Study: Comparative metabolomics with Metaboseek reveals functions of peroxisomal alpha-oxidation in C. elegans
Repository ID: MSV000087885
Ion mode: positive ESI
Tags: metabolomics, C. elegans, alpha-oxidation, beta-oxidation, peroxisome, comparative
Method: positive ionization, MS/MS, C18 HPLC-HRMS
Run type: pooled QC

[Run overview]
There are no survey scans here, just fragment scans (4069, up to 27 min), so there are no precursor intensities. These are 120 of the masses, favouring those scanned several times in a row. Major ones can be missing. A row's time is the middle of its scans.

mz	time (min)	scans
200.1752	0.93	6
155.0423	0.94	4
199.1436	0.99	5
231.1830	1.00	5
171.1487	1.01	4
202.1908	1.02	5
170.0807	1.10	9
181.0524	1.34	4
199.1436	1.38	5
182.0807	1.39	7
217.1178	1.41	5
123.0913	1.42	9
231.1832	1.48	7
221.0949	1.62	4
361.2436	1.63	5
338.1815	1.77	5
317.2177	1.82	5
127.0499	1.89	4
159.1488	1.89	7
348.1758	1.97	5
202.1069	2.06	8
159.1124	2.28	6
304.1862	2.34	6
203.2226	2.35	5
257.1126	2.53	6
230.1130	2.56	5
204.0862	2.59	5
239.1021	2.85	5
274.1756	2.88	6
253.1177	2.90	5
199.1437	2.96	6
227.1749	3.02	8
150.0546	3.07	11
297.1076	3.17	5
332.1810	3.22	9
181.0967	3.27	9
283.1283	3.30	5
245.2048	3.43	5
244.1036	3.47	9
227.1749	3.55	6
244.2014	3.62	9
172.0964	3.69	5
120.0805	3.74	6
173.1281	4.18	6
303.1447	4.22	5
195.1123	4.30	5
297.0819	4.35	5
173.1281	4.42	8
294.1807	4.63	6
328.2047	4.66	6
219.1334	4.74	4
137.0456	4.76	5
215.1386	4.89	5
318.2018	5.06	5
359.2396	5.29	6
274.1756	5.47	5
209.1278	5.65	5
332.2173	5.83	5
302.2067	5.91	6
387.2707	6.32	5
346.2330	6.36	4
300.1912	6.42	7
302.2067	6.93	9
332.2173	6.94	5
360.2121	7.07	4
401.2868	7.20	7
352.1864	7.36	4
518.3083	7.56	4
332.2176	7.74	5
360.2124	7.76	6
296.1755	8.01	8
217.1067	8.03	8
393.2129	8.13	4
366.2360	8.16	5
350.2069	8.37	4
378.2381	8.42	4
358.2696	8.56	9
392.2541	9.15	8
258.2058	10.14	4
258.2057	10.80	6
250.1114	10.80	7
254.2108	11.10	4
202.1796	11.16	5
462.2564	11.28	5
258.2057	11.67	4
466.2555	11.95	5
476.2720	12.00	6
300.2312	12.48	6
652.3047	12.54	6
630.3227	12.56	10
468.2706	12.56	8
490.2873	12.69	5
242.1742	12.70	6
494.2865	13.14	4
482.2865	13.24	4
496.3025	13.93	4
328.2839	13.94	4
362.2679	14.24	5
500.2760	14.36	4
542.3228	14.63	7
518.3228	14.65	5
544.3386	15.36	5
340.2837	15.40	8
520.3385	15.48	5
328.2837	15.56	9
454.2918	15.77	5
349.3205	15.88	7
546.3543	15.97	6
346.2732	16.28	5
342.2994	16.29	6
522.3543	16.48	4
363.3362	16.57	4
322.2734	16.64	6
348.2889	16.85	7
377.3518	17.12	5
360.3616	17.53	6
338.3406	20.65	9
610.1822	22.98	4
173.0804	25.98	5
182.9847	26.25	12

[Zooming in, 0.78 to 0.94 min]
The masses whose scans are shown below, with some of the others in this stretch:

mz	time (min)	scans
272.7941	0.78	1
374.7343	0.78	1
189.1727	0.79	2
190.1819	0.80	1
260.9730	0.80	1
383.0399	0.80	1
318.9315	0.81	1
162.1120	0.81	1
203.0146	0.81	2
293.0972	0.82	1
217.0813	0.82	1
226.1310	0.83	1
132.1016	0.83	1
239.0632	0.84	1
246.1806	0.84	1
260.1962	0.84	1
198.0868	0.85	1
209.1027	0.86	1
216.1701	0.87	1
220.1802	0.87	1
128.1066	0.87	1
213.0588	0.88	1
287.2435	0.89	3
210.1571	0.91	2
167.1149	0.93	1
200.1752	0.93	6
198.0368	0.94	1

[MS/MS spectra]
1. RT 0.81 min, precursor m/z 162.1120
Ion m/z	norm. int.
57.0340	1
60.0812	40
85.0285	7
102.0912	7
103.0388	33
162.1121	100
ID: The ion is C7H16NO3+. Estimated probability 1.00.
Annotated peaks: m/z 60.0812 C3H10N+; m/z 85.0285 C4H5O2+; m/z 102.0912 C5H12NO+; m/z 103.0388 C4H7O3+; m/z 162.1121 precursor

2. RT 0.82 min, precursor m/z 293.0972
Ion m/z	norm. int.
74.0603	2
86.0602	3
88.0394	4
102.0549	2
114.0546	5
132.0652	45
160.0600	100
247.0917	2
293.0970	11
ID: Neutral formula C10H16N2O8 ([M+H]+); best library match EDTA, SMILES O=C(O)CN(CCN(CC(=O)O)CC(=O)O)CC(=O)O. Stereochemistry is not determined. Class: Organic acids and derivatives > Carboxylic acids and derivatives.
Annotated peaks: m/z 86.0602 C4H8NO+; m/z 88.0394 C3H6NO2+; m/z 102.0549 C4H8NO2+; m/z 114.0546 C5H8NO2+; m/z 132.0652 C5H10NO3+; m/z 160.0600 C6H10NO4+; m/z 247.0917 C9H15N2O6+; m/z 293.0970 precursor

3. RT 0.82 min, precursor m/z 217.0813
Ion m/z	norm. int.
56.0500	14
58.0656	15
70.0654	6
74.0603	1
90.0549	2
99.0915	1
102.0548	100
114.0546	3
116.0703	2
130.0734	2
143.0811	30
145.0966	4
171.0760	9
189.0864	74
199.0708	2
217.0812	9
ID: Ion C8H13N2O5+, likely [M+H]+ of C8H12N2O5; structure open. Estimated probability 0.88. Class: Carboxylic acids and derivatives.
Chance of each structure: 2-[4-(carboxymethyl)-3-oxopiperazin-1-yl]acetic acid, O=C(O)CN1CCN(CC(=O)O)C(=O)C1 as [M+H]+ 0.19; Ethylenediaminetriacetic acid, O=C(O)CNCCN(CC(=O)O)CC(=O)O as [M+H-H2O]+ 0.13; CC(C(=O)O)N1CC(C(=O)O)NCC1=O as [M+H]+ (in silico) 0.03; not listed 0.65
Annotated peaks: m/z 56.0500 C3H6N+; m/z 58.0656 C3H8N+; m/z 70.0654 C4H8N+; m/z 102.0548 C4H8NO2+; m/z 143.0811 C6H11N2O2+; m/z 145.0966 C6H13N2O2+; m/z 171.0760 C7H11N2O3+; m/z 189.0864 C7H13N2O4+; m/z 217.0812 precursor

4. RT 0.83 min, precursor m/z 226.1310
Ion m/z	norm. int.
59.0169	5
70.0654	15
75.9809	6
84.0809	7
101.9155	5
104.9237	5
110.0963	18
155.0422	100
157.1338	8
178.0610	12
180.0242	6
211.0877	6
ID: The ion is C9H21KN3O+. This ion alone may not settle the call.

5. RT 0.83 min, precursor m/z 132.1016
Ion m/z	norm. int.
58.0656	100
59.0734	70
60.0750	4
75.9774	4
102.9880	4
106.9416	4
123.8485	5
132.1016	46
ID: [M+H]+ of C6H13NO2; probably Beta-alanine betaine, C[N+](C)(C)CCC(=O)[O-] or a near isomer. Estimated probability 0.71. Class: Organonitrogen compounds.
Annotated peaks: m/z 58.0656 C3H8N+ dimethyliminium; m/z 132.1016 precursor

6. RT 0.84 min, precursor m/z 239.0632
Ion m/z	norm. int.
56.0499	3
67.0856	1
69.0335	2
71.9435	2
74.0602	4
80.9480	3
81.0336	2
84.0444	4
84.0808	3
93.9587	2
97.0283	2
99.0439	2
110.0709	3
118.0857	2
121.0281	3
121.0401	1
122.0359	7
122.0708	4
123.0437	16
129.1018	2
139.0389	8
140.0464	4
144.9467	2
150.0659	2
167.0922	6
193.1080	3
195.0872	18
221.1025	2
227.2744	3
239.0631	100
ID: Comes out with scan 3, and the two masses fit one molecule, C8H12N2O5, as [M+H]+ there and [M+Na]+ here. The ion is then C8H12N2NaO5+.
Annotated peaks: m/z 56.0499 C3H6N+; m/z 69.0335 C4H5O+; m/z 74.0602 C3H8NO+; m/z 81.0336 C5H5O+; m/z 84.0444 C4H6NO+; m/z 84.0808 C5H10N+; m/z 97.0283 C5H5O2+; m/z 99.0439 C5H7O2+; m/z 118.0857 C5H12NO2+; m/z 121.0281 C7H5O2+; m/z 121.0401 C6H5N2O+; m/z 122.0359 C7H6O2+•; m/z 123.0437 C7H7O2+; m/z 139.0389 C7H7O3+; m/z 140.0464 C7H8O3+•; m/z 239.0631 precursor

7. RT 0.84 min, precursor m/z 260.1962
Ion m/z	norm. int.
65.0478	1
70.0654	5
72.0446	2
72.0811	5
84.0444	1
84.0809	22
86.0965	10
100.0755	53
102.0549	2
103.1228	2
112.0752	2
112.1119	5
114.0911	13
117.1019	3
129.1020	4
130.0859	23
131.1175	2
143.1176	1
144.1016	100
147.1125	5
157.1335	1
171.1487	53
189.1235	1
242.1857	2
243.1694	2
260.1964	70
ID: Ion C12H26N3O3+, likely [M+H]+ of C12H25N3O3; structure open. Estimated probability 0.95. Class: Carboxylic acids and derivatives.
Chance of each structure for C12H25N3O3 [M+H]+: CC(=O)NCCCNCCCCNCCC(=O)O (in silico) 0.22; not listed 0.78
Annotated peaks: m/z 70.0654 C4H8N+; m/z 72.0811 C4H10N+; m/z 84.0809 C5H10N+; m/z 86.0965 C5H12N+; m/z 100.0755 C5H10NO+; m/z 112.1119 C7H14N+; m/z 114.0911 C6H12NO+; m/z 129.1020 C6H13N2O+; m/z 130.0859 C6H12NO2+; m/z 144.1016 C7H14NO2+; m/z 147.1125 C6H15N2O2+; m/z 171.1487 C9H19N2O+; m/z 260.1964 precursor

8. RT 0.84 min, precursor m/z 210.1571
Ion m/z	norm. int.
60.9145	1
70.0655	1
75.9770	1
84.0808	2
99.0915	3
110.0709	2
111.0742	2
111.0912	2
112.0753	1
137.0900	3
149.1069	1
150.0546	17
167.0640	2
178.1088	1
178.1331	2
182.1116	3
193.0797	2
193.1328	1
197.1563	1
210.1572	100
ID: The ion is C9H21N3NaO+. This ion alone may not settle the call.

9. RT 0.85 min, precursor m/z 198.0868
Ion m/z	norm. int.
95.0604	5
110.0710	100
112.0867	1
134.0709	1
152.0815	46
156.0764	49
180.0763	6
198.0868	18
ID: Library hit: N-Acetylhistidine; C8H11N3O3; [M+H]+; CC(=O)NC(Cc1cnc[nH]1)C(=O)O. Belongs to Organic acids and derivatives > Carboxylic acids and derivatives.
Annotated peaks: m/z 95.0604 C5H7N2+; m/z 110.0710 C5H8N3+ histidine immonium; m/z 112.0867 C5H10N3+; m/z 134.0709 C7H8N3+; m/z 152.0815 C7H10N3O+; m/z 156.0764 C6H10N3O2+; m/z 180.0763 C8H10N3O2+; m/z 198.0868 precursor

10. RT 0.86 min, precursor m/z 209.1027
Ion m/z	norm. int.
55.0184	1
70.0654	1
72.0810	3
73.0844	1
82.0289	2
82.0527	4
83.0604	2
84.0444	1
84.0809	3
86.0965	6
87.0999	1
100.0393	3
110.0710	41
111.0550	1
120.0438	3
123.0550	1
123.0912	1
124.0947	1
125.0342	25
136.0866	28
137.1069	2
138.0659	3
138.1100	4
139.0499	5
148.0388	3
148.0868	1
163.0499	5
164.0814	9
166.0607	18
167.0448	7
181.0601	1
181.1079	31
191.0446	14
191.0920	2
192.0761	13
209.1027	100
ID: The ion is C9H13N4O2+. Estimated probability 1.00. Class: Carboxylic acids and derivatives.
Annotated peaks: m/z 72.0810 C4H10N+; m/z 82.0289 C4H4NO+; m/z 84.0809 C5H10N+; m/z 100.0393 C4H6NO2+; m/z 110.0710 C5H8N3+; m/z 120.0438 C7H6NO+; m/z 125.0342 C5H5N2O2+; m/z 136.0866 C7H10N3+; m/z 137.1069 C8H13N2+; m/z 138.0659 C6H8N3O+; m/z 139.0499 C6H7N2O2+; m/z 148.0388 C8H6NO2+; m/z 163.0499 C8H7N2O2+; m/z 164.0814 C8H10N3O+; m/z 166.0607 C7H8N3O2+; m/z 181.1079 C8H13N4O+; m/z 191.0920 C9H11N4O+; m/z 192.0761 C9H10N3O2+; m/z 209.1027 precursor

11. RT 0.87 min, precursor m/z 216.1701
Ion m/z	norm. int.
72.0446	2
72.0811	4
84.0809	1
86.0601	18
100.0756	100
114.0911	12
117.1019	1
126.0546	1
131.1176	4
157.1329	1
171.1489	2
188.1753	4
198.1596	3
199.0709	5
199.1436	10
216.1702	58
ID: The ion is C10H22N3O2+. Estimated probability 0.97.
Annotated peaks: m/z 86.0601 C4H8NO+; m/z 100.0756 C5H10NO+; m/z 114.0911 C6H12NO+; m/z 131.1176 C6H15N2O+; m/z 188.1753 C9H22N3O+; m/z 199.1436 C10H19N2O2+; m/z 216.1702 precursor

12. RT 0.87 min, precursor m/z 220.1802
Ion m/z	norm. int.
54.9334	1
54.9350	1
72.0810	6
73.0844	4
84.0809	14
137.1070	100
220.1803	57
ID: Ion C13H22N3+, likely [M+H]+ of C13H21N3; structure open. Estimated probability 0.93.
Annotated peaks: m/z 72.0810 C4H10N+; m/z 84.0809 C5H10N+; m/z 137.1070 C8H13N2+; m/z 220.1803 precursor

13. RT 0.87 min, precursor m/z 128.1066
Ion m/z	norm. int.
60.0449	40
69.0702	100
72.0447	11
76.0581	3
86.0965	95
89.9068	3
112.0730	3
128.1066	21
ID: The ion is C7H14NO+. May be an in-source fragment. Estimated probability 0.99.
Annotated peaks: m/z 60.0449 C2H6NO+; m/z 69.0702 C5H9+; m/z 72.0447 C3H6NO+; m/z 86.0965 C5H12N+; m/z 128.1066 precursor

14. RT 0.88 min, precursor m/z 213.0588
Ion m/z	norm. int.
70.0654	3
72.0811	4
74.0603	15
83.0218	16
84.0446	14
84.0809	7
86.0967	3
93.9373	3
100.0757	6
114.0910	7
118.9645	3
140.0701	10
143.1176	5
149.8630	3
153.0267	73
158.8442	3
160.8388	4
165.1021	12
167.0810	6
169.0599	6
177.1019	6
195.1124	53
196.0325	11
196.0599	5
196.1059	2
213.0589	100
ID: Losses from the precursor: NH3 to 196.0325. No formula scored well. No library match.

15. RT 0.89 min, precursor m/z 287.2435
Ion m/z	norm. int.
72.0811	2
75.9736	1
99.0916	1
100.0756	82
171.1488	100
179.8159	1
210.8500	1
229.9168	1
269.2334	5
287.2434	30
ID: [M+H]+ of C14H30N4O2, probably N1,N12-Diacetylspermine, CC(=O)NCCCNCCCCNCCCNC(C)=O. Estimated probability 0.73. Class: Carboximidic acids and derivatives.
Chance of each structure for C14H30N4O2 [M+H]+: N1,N12-Diacetylspermine, CC(=O)NCCCNCCCCNCCCNC(C)=O 0.73; not listed 0.27
Annotated peaks: m/z 100.0756 C5H10NO+; m/z 171.1488 C9H19N2O+; m/z 269.2334 C14H29N4O+; m/z 287.2434 precursor

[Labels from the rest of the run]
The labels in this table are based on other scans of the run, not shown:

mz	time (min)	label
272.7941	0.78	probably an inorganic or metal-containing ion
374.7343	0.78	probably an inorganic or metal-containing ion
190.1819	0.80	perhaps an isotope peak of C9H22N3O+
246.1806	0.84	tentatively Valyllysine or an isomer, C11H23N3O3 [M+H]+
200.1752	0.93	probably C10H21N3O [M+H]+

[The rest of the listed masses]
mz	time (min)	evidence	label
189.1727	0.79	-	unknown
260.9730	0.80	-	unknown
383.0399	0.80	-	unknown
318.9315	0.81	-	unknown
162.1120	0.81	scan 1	C7H16NO3+
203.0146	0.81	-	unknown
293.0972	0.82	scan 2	putatively EDTA, C10H16N2O8 [M+H]+, usually a lab contaminant
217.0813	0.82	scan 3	probably C8H12N2O5 [M+H]+
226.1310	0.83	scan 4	probably C9H21KN3O+
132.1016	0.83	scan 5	likely Beta-alanine betaine or an isomer, C6H13NO2 [M+H]+
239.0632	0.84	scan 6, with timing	probably [M+Na]+ of the molecule that gives 217.0813 (C8H12N2O5)
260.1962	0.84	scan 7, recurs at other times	probably C12H25N3O3 [M+H]+ (perhaps background, or a peak's tail)
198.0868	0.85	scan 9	putatively N-Acetylhistidine, C8H11N3O3 [M+H]+
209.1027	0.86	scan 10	C9H13N4O2+
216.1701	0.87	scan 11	C10H22N3O2+
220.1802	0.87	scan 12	probably C13H21N3 [M+H]+
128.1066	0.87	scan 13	C7H14NO+
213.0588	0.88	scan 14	unknown
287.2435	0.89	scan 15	likely N1,N12-Diacetylspermine, C14H30N4O2 [M+H]+
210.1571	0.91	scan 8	probably C9H21N3NaO+
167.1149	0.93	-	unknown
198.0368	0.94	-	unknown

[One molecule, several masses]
- At 0.82 min, 2 masses probably come from one molecule, C8H12N2O5: 217.0813 [M+H]+ and 239.0632 [M+Na]+.